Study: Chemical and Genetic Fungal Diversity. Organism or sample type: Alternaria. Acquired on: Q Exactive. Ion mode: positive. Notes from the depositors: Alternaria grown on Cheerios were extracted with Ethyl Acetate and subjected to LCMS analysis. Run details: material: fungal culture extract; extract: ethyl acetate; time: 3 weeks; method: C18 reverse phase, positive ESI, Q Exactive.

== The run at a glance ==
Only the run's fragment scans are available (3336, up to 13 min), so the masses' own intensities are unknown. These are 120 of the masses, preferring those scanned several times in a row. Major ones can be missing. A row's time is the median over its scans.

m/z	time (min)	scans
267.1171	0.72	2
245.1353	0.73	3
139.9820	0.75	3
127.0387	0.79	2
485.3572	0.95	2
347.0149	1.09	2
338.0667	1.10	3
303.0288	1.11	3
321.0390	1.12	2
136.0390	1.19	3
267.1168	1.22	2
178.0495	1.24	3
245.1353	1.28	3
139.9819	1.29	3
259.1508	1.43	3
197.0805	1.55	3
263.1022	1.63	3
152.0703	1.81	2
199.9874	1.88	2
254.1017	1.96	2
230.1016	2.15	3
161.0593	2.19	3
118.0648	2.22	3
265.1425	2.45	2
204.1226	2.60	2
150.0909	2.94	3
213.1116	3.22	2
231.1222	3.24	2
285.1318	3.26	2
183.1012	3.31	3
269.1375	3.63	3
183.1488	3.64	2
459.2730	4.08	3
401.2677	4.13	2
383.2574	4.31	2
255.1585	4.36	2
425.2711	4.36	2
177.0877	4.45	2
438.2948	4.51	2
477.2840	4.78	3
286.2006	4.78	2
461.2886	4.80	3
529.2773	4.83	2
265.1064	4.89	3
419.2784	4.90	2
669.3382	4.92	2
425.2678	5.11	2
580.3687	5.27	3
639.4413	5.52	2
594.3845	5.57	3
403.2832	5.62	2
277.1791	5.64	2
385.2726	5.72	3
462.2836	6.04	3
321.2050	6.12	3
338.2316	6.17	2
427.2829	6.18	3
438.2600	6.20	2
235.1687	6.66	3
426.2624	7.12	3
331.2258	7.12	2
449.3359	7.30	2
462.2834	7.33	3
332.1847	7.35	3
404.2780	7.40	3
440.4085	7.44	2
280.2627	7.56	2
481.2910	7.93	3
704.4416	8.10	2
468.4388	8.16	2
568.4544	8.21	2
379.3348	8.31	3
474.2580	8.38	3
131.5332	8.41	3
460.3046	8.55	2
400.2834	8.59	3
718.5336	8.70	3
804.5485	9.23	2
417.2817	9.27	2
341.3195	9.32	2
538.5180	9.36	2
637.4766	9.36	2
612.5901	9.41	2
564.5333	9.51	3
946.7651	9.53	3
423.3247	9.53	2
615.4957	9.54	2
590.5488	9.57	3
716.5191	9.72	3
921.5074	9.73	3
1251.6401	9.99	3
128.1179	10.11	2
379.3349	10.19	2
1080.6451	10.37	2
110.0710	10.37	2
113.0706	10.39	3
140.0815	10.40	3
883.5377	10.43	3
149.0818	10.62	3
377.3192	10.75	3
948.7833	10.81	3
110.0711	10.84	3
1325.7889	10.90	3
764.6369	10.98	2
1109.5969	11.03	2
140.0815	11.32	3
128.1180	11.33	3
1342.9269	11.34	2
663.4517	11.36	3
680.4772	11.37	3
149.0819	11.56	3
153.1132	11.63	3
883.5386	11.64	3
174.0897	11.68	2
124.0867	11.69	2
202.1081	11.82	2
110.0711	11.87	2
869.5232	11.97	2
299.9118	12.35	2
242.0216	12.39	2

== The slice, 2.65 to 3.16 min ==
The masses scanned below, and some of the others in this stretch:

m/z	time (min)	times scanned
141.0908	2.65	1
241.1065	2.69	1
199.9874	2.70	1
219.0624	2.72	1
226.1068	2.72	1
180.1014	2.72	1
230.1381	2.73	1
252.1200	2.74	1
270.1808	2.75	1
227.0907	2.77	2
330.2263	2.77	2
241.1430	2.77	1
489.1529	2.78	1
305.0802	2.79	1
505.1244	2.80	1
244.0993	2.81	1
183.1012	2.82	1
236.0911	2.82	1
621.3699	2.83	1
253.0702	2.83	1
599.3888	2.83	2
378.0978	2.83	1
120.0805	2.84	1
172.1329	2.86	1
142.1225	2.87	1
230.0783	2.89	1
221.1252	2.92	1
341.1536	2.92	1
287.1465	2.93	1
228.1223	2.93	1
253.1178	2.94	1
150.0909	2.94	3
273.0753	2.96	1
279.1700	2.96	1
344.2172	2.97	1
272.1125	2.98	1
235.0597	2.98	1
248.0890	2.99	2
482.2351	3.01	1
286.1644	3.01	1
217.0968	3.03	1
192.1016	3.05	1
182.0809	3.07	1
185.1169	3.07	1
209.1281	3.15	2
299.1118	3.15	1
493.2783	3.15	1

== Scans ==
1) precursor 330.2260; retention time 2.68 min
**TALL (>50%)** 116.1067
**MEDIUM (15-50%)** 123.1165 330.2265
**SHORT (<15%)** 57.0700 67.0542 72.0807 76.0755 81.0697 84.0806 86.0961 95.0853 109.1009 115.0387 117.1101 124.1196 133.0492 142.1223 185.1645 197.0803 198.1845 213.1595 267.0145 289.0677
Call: C17H32NO5+; most likely C17H31NO5 as [M+H]+. No structure assigned.
Peak formulas, by exact mass: 330.2265 C17H32NO5+ (precursor) | 142.1223 C8H16NO+ | 123.1165 C9H15+ | 116.1067 C6H14NO+ | 115.0387 C5H7O3+ | 84.0806 C5H10N+ | 81.0697 C6H9+ | 76.0755 C3H10NO+
Possible structures for C17H31NO5 [M+H]+ (probability): COCCN1C(C)(C)CC(OC(=O)CCCC(=O)O)CC1(C)C (in silico) 9% | COCCN1C(C)(C)CC(OC(=O)CCC(=O)OC)CC1(C)C (in silico) 6% | other 85%

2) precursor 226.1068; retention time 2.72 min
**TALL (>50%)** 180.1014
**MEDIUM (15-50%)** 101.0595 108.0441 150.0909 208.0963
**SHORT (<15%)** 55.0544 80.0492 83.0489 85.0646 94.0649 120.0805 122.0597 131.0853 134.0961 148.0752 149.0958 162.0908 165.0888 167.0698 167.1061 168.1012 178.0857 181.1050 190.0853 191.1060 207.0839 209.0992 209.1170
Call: C11H16NO4+; most likely C11H15NO4 as [M+H]+. No structure assigned.
Peak formulas, by exact mass: 208.0963 C11H14NO3+ (H2O lost) | 180.1014 C10H14NO2+ (CH2O2 lost) | 167.0698 C9H11O3+ (C2H5NO lost) | 162.0908 C10H12NO+ (CH2O2 + H2O lost) | 150.0909 C9H12NO+ (C2H4O3 lost) | 148.0752 C9H10NO+ (C2H6O3 lost) | 122.0597 C7H8NO+ | 120.0805 C8H10N+ | 108.0441 C6H6NO+ | 101.0595 C5H9O2+ | 85.0646 C5H9O+ | 83.0489 C5H7O+ | 80.0492 C5H6N+ | 55.0544 C4H7+
Possible structures for C11H15NO4 [M+H]+ (probability): 5-[2-formyl-5-(hydroxymethyl)pyrrol-1-yl]pentanoic acid, O=Cc1ccc(CO)n1CCCCC(=O)O (in silico) 11% | other 89%

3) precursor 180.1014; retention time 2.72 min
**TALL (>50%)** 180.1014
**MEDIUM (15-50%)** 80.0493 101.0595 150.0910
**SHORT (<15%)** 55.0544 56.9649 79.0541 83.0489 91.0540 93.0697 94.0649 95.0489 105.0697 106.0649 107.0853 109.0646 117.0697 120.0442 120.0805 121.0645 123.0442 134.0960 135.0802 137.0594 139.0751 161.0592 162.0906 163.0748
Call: Composition C10H14NO2+; not identified further.
Peak formulas, by exact mass: 180.1014 C10H14NO2+ (precursor) | 163.0748 C10H11O2+ (NH3 lost) | 162.0906 C10H12NO+ (H2O lost) | 150.0910 C9H12NO+ (CH2O lost) | 139.0751 C8H11O2+ (C2H3N lost) | 137.0594 C8H9O2+ (C2H5N lost) | 135.0802 C9H11O+ (CH3NO lost) | 134.0960 C9H12N+ (CH2O2 lost) | 123.0442 C7H7O2+ (C3H7N lost) | 121.0645 C8H9O+ (C2H5NO lost) | 120.0805 C8H10N+ (C2H4O2 lost) | 120.0442 C7H6NO+ (C3H8O lost) | 117.0697 C9H9+ (CH5NO2 lost) | 109.0646 C7H9O+ (C3H5NO lost) | 107.0853 C8H11+ (C2H3NO2 lost) | 106.0649 C7H8N+ (C3H6O2 lost) | 105.0697 C8H9+ (C2H5NO2 lost) | 101.0595 C5H9O2+ (C5H5N lost) | 95.0489 C6H7O+ (C4H7NO lost) | 94.0649 C6H8N+ (C4H6O2 lost) | 93.0697 C7H9+ (C3H5NO2 lost) | 91.0540 C7H7+ (C3H7NO2 lost) | 83.0489 C5H7O+ (C5H7NO lost) | 80.0493 C5H6N+ | 79.0541 C6H7+ | 55.0544 C4H7+

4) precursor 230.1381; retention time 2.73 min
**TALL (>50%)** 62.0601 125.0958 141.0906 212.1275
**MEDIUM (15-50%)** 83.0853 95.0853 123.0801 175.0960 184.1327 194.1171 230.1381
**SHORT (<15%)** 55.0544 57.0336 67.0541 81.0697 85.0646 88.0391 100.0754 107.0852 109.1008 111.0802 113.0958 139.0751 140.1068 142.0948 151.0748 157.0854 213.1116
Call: Composition C11H20NO4+; not identified further.
Peak formulas, by exact mass: 230.1381 C11H20NO4+ (precursor) | 213.1116 C11H17O4+ (NH3 lost) | 212.1275 C11H18NO3+ (H2O lost) | 194.1171 C11H16NO2+ (2 H2O lost) | 184.1327 C10H18NO2+ (CH2O2 lost) | 175.0960 C8H15O4+ (C3H5N lost) | 157.0854 C8H13O3+ (C3H7NO lost) | 151.0748 C9H11O2+ | 141.0906 C8H13O2+ (C3H7NO2 lost) | 140.1068 C8H14NO+ (C3H6O3 lost) | 139.0751 C8H11O2+ (C3H9NO2 lost) | 125.0958 C8H13O+ | 123.0801 C8H11O+ | 113.0958 C7H13O+ | 111.0802 C7H11O+ | 109.1008 C8H13+ | 107.0852 C8H11+ | 100.0754 C5H10NO+ | 95.0853 C7H11+ | 88.0391 C3H6NO2+ | 85.0646 C5H9O+ | 83.0853 C6H11+ | 81.0697 C6H9+ | 67.0541 C5H7+ | 62.0601 C2H8NO+ | 57.0336 C3H5O+ | 55.0544 C4H7+

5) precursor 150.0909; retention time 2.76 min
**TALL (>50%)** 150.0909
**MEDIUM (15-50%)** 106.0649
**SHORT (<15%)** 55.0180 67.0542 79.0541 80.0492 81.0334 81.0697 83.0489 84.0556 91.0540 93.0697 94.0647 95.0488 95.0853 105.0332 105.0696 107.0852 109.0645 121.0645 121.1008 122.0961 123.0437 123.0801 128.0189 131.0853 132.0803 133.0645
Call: Composition C9H12NO+; not identified further.
Peak formulas, by exact mass: 150.0909 C9H12NO+ (precursor) | 133.0645 C9H9O+ (NH3 lost) | 132.0803 C9H10N+ (H2O lost) | 123.0801 C8H11O+ (HCN lost) | 122.0961 C8H12N+ (CO lost) | 121.0645 C8H9O+ (CH3N lost) | 109.0645 C7H9O+ (C2H3N lost) | 107.0852 C8H11+ (HNCO lost) | 106.0649 C7H8N+ (C2H4O lost) | 105.0696 C8H9+ (CH3NO lost) | 105.0332 C7H5O+ (C2H7N lost) | 95.0853 C7H11+ (C2HNO lost) | 95.0488 C6H7O+ (C3H5N lost) | 94.0647 C6H8N+ (C3H4O lost) | 93.0697 C7H9+ (C2H3NO lost) | 91.0540 C7H7+ (C2H5NO lost) | 83.0489 C5H7O+ (C4H5N lost) | 81.0697 C6H9+ (C3H3NO lost) | 81.0334 C5H5O+ (C4H7N lost) | 80.0492 C5H6N+ (C4H6O lost) | 79.0541 C6H7+ (C3H5NO lost) | 67.0542 C5H7+ (C4H5NO lost) | 55.0180 C3H3O+ (C6H9N lost)

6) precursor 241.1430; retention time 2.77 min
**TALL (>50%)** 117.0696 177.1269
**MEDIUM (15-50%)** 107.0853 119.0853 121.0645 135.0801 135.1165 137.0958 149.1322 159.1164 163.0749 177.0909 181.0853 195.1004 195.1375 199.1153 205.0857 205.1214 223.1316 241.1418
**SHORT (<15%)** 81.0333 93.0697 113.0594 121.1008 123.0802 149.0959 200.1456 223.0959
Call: C13H21O4+; most likely C13H20O4 as [M+H]+. No structure assigned.
Peak formulas, by exact mass: 241.1418 C13H21O4+ (precursor) | 223.1316 C13H19O3+ (H2O lost) | 205.1214 C13H17O2+ (2 H2O lost) | 195.1375 C12H19O2+ (CH2O2 lost) | 195.1004 C11H15O3+ (C2H6O lost) | 181.0853 C10H13O3+ (C3H8O lost) | 177.1269 C12H17O+ (CH2O2 + H2O lost) | 177.0909 C11H13O2+ | 163.0749 C10H11O2+ | 159.1164 C12H15+ | 149.1322 C11H17+ (C2H4O4 lost) | 149.0959 C10H13O+ (C3H8O3 lost) | 137.0958 C9H13O+ | 135.1165 C10H15+ | 135.0801 C9H11O+ | 123.0802 C8H11O+ | 121.1008 C9H13+ | 121.0645 C8H9O+ | 119.0853 C9H11+ | 117.0696 C9H9+ | 113.0594 C6H9O2+ | 107.0853 C8H11+ | 93.0697 C7H9+ | 81.0333 C5H5O+

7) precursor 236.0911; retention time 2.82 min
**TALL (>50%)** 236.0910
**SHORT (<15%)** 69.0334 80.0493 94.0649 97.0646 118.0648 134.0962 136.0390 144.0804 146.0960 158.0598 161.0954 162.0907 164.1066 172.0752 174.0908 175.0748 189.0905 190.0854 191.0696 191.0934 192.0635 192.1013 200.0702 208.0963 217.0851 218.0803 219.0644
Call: Composition C12H14NO4+; not identified further.
Peak formulas, by exact mass: 236.0910 C12H14NO4+ (precursor) | 219.0644 C12H11O4+ (NH3 lost) | 218.0803 C12H12NO3+ (H2O lost) | 208.0963 C11H14NO3+ (CO lost) | 200.0702 C12H10NO2+ (2 H2O lost) | 192.1013 C11H14NO2+ (CO2 lost) | 191.0934 C11H13NO2+• | 191.0696 C11H11O3+ (CH3NO lost) | 190.0854 C11H12NO2+ (CH2O2 lost) | 175.0748 C11H11O2+ (CH3NO2 lost) | 174.0908 C11H12NO+ (CH2O3 lost) | 172.0752 C11H10NO+ (CH2O2 + H2O lost) | 164.1066 C10H14NO+ (C2O3 lost) | 162.0907 C10H12NO+ (C2H2O3 lost) | 161.0954 C11H13O+ (CHNO3 lost) | 158.0598 C10H8NO+ (C2H6O3 lost) | 146.0960 C10H12N+ (C2H2O4 lost) | 144.0804 C10H10N+ (C2H4O4 lost) | 136.0390 C7H6NO2+ | 134.0962 C9H12N+ | 118.0648 C8H8N+ | 97.0646 C6H9O+ | 94.0649 C6H8N+ | 80.0493 C5H6N+ | 69.0334 C4H5O+

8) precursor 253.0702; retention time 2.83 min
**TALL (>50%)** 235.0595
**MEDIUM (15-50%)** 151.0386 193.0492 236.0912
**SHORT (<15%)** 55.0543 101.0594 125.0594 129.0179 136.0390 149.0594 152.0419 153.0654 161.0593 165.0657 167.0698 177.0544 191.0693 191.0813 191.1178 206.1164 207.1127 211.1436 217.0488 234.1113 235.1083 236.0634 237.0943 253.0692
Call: C12H13O6+; most likely C12H12O6 as [M+H]+. No structure assigned.
Peak formulas, by exact mass: 253.0692 C12H13O6+ (precursor) | 235.0595 C12H11O5+ (H2O lost) | 193.0492 C10H9O4+ (C2H4O2 lost) | 167.0698 C9H11O3+ (C3H2O3 lost) | 161.0593 C10H9O2+ (C2H4O4 lost) | 151.0386 C8H7O3+ | 125.0594 C7H9O2+
Possible structures for C12H12O6 [M+H]+ (probability): Cc1cc(O)cc2c1C(=O)CC(O)(CC(=O)O)O2 (in silico) 10% | 5-(2,4-dihydroxy-6-methylphenyl)-3,5-dioxopentanoic acid, Cc1cc(O)cc(O)c1C(=O)CC(=O)CC(=O)O 6% | CC1(O)CC(=O)c2c(CC(=O)O)cc(O)cc2O1 (in silico) 6% | other 78%

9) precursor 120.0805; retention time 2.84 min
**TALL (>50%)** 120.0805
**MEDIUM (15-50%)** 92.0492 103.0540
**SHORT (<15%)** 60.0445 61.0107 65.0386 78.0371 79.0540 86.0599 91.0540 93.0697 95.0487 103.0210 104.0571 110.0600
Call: Composition C8H10N+; not identified further.
Peak formulas, by exact mass: 120.0805 C8H10N+ (precursor) | 103.0540 C8H7+ (NH3 lost) | 93.0697 C7H9+ (HCN lost) | 92.0492 C6H6N+ (C2H4 lost) | 91.0540 C7H7+ (CH3N lost) | 79.0540 C6H7+ (C2H3N lost) | 65.0386 C5H5+ (C3H5N lost)

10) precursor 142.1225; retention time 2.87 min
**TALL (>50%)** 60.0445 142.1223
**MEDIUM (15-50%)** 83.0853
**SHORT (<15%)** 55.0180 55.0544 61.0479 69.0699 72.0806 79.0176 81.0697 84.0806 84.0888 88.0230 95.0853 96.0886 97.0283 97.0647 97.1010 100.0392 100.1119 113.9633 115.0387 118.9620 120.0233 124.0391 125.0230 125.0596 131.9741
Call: C8H16NO+; most likely C8H15NO as [M+H]+. No structure assigned.
Peak formulas, by exact mass: 142.1223 C8H16NO+ (precursor) | 97.1010 C7H13+ (CH3NO lost) | 95.0853 C7H11+ (CH5NO lost) | 83.0853 C6H11+ (C2H5NO lost) | 60.0445 C2H6NO+ (C6H10 lost) | 55.0544 C4H7+ (C4H9NO lost)
Possible structures for C8H15NO [M+H]+ (probability): N-Cyclohexylacetamide, CC(=O)NC1CCCCC1 47% | other 53%

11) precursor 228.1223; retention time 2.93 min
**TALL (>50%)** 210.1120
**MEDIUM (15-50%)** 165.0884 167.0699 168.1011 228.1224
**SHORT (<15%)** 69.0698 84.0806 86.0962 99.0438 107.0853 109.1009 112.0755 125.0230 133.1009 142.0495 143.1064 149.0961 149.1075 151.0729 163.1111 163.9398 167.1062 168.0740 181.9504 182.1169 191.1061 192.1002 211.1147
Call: C11H18NO4+; most likely C11H17NO4 as [M+H]+. No structure assigned.
Peak formulas, by exact mass: 228.1224 C11H18NO4+ (precursor) | 210.1120 C11H16NO3+ (H2O lost) | 182.1169 C10H16NO2+ (CH2O2 lost) | 168.1011 C9H14NO2+ (C2H4O2 lost) | 167.1062 C10H15O2+ (CH3NO2 lost) | 167.0699 C9H11O3+ (C2H7NO lost) | 149.0961 C10H13O+ (CH5NO3 lost) | 143.1064 C8H15O2+ (C3H3NO2 lost) | 142.0495 C6H8NO3+ (C5H10O lost) | 133.1009 C10H13+ (CH5NO4 lost) | 125.0230 C6H5O3+ | 112.0755 C6H10NO+ | 109.1009 C8H13+ | 107.0853 C8H11+ | 99.0438 C5H7O2+ | 86.0962 C5H12N+ | 84.0806 C5H10N+ | 69.0698 C5H9+

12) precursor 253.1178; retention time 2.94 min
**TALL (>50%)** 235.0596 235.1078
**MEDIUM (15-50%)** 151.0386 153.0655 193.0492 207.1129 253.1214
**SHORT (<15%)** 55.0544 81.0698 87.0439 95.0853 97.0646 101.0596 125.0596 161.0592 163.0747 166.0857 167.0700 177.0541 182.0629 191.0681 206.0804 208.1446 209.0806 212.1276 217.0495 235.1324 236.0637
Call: Composition C12H17N2O4+; not identified further.
Peak formulas, by exact mass: 235.1078 C12H15N2O3+ (H2O lost) | 209.0806 C11H13O4+ (CH4N2 lost) | 207.1129 C11H15N2O2+ (CH2O2 lost) | 206.0804 C11H12NO3+ (CH5NO lost) | 193.0492 C10H9O4+ (C2H8N2 lost) | 177.0541 C10H9O3+ (C2H8N2O lost) | 167.0700 C9H11O3+ (C3H6N2O lost) | 166.0857 C9H12NO2+ (C3H5NO2 lost) | 163.0747 C10H11O2+ (C2H6N2O2 lost) | 161.0592 C10H9O2+ (C2H8N2O2 lost) | 153.0655 C7H9N2O2+ | 151.0386 C8H7O3+ | 125.0596 C7H9O2+ | 101.0596 C5H9O2+ | 97.0646 C6H9O+ | 95.0853 C7H11+ | 87.0439 C4H7O2+ | 81.0698 C6H9+ | 55.0544 C4H7+

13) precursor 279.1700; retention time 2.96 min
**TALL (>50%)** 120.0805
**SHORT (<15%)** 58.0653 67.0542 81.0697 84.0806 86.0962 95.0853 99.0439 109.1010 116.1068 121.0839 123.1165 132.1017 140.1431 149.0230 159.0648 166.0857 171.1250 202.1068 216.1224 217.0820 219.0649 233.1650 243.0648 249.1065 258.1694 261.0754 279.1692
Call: C15H23N2O3+; most likely C15H22N2O3 as [M+H]+. No structure assigned.
Peak formulas, by exact mass: 279.1692 C15H23N2O3+ (precursor) | 123.1165 C9H15+ | 120.0805 C8H10N+ | 95.0853 C7H11+ | 86.0962 C5H12N+ | 81.0697 C6H9+ | 58.0653 C3H8N+

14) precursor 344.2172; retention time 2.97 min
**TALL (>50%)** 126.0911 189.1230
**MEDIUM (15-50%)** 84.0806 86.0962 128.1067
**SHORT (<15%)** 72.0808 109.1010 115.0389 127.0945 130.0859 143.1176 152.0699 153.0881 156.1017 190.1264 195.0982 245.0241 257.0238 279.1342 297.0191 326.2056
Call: C16H30N3O5+; most likely C16H29N3O5 as [M+H]+. No structure assigned.
Peak formulas, by exact mass: 189.1230 C8H17N2O3+ | 156.1017 C8H14NO2+ | 143.1176 C7H15N2O+ | 128.1067 C7H14NO+ | 126.0911 C7H12NO+ | 86.0962 C5H12N+ | 84.0806 C5H10N+
Possible structures for C16H29N3O5 [M+H]+ (probability): CC(=O)NCCCCC(NC(=O)C(CC(C)C)NC(C)=O)C(=O)O (in silico) 15% | CCC(C)C(NC(C)=O)C(=O)NC(CCCCNC(C)=O)C(=O)O (in silico) 4% | other 81%

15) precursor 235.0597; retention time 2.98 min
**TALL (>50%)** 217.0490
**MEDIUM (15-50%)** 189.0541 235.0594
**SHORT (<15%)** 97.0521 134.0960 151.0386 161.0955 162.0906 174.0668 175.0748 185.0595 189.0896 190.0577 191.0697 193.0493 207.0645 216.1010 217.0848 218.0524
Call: Composition C12H11O5+; not identified further.
Peak formulas, by exact mass: 235.0594 C12H11O5+ (precursor) | 217.0490 C12H9O4+ (H2O lost) | 189.0541 C11H9O3+ (CH2O2 lost)

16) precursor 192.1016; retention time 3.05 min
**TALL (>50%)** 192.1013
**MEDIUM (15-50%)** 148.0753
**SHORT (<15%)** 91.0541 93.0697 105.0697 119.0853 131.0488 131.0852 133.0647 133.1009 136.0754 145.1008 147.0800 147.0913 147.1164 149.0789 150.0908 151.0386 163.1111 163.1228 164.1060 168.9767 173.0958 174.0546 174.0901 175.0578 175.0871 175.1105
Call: Composition C11H14NO2+; not identified further.
Peak formulas, by exact mass: 192.1013 C11H14NO2+ (precursor) | 174.0901 C11H12NO+ (H2O lost) | 164.1060 C10H14NO+ (CO lost) | 150.0908 C9H12NO+ (C2H2O lost) | 148.0753 C9H10NO+ (C2H4O lost) | 147.0800 C10H11O+ (CH3NO lost) | 136.0754 C8H10NO+ (C3H4O lost) | 133.1009 C10H13+ (CHNO2 lost) | 131.0852 C10H11+ (CH3NO2 lost) | 131.0488 C9H7O+ (C2H7NO lost) | 119.0853 C9H11+ (C2H3NO2 lost) | 105.0697 C8H9+ (C3H5NO2 lost) | 91.0541 C7H7+

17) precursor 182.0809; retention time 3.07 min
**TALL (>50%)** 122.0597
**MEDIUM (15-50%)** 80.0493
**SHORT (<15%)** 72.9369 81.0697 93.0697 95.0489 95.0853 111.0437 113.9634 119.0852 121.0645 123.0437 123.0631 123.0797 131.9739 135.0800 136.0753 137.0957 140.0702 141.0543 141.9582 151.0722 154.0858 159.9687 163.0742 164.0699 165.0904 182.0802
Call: C9H12NO3+; most likely C9H11NO3 as [M+H]+. No structure assigned.
Peak formulas, by exact mass: 182.0802 C9H12NO3+ (precursor) | 164.0699 C9H10NO2+ (H2O lost) | 141.0543 C7H9O3+ (C2H3N lost) | 140.0702 C7H10NO2+ (C2H2O lost) | 122.0597 C7H8NO+ (C2H4O2 lost) | 80.0493 C5H6N+

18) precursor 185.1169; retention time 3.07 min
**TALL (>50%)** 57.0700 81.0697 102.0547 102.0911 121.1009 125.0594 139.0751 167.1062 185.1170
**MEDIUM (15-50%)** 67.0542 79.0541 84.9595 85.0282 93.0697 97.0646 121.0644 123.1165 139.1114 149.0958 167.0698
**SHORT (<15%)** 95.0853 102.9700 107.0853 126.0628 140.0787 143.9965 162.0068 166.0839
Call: C10H17O3+; most likely C10H16O3 as [M+H]+. No structure assigned.
Peak formulas, by exact mass: 185.1170 C10H17O3+ (precursor) | 167.1062 C10H15O2+ (H2O lost) | 149.0958 C10H13O+ (2 H2O lost) | 139.1114 C9H15O+ (CH2O2 lost) | 139.0751 C8H11O2+ (C2H6O lost) | 125.0594 C7H9O2+ (C3H8O lost) | 123.1165 C9H15+ (CH2O3 lost) | 121.1009 C9H13+ (CH2O2 + H2O lost) | 121.0644 C8H9O+ | 107.0853 C8H11+ (C2H6O3 lost) | 97.0646 C6H9O+ (C4H8O2 lost) | 95.0853 C7H11+ (C3H6O3 lost) | 93.0697 C7H9+ (C3H8O3 lost) | 85.0282 C4H5O2+ | 81.0697 C6H9+ | 79.0541 C6H7+ | 67.0542 C5H7+ | 57.0700 C4H9+

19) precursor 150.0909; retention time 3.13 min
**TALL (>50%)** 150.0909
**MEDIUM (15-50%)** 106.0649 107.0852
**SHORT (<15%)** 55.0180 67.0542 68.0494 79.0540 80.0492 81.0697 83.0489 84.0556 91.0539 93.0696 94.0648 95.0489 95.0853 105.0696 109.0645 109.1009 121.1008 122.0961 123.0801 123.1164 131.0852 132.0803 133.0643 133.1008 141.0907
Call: Composition C9H12NO+; not identified further.
Peak formulas, by exact mass: 150.0909 C9H12NO+ (precursor) | 133.0643 C9H9O+ (NH3 lost) | 132.0803 C9H10N+ (H2O lost) | 123.0801 C8H11O+ (HCN lost) | 122.0961 C8H12N+ (CO lost) | 109.0645 C7H9O+ (C2H3N lost) | 107.0852 C8H11+ (HNCO lost) | 106.0649 C7H8N+ (C2H4O lost) | 105.0696 C8H9+ (CH3NO lost) | 95.0853 C7H11+ (C2HNO lost) | 95.0489 C6H7O+ (C3H5N lost) | 94.0648 C6H8N+ (C3H4O lost) | 93.0696 C7H9+ (C2H3NO lost) | 91.0539 C7H7+ (C2H5NO lost) | 83.0489 C5H7O+ (C4H5N lost) | 81.0697 C6H9+ (C3H3NO lost) | 80.0492 C5H6N+ (C4H6O lost) | 79.0540 C6H7+ (C3H5NO lost) | 68.0494 C4H6N+ (C5H6O lost) | 67.0542 C5H7+ (C4H5NO lost) | 55.0180 C3H3O+ (C6H9N lost)

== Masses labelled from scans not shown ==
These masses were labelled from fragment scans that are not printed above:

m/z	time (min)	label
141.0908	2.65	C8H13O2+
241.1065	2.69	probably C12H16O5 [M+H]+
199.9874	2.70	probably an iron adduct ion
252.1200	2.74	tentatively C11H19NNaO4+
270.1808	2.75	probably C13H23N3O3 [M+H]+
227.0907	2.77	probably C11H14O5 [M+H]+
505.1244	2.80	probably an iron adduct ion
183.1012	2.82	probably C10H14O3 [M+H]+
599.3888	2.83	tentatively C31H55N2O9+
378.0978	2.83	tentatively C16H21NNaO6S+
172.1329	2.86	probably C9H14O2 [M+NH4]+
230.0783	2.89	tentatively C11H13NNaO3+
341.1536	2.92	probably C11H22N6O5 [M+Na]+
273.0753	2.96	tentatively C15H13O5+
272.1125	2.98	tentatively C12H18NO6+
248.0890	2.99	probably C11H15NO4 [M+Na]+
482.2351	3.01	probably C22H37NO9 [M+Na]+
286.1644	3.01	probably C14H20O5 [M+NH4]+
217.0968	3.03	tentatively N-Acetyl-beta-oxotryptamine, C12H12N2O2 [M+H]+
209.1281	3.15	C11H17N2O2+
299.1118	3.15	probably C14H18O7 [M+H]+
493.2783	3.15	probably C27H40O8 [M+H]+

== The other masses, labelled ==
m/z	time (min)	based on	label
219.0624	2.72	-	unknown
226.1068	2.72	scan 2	probably C11H15NO4 [M+H]+
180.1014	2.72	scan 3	C10H14NO2+
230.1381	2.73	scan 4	C11H20NO4+
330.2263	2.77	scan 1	probably C17H31NO5 [M+H]+
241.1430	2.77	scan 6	probably C13H20O4 [M+H]+
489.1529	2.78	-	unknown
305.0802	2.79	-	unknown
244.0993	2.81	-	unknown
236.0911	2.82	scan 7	C12H14NO4+
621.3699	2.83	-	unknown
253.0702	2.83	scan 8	probably C12H12O6 [M+H]+
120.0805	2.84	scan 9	C8H10N+
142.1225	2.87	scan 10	probably C8H15NO [M+H]+
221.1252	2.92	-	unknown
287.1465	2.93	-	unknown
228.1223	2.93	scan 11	probably C11H17NO4 [M+H]+
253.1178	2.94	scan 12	C12H17N2O4+
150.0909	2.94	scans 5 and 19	C9H12NO+
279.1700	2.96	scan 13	probably C15H22N2O3 [M+H]+
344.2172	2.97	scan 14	probably C16H29N3O5 [M+H]+
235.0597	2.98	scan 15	C12H11O5+
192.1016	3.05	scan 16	C11H14NO2+
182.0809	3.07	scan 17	probably C9H11NO3 [M+H]+
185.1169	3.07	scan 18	probably C10H16O3 [M+H]+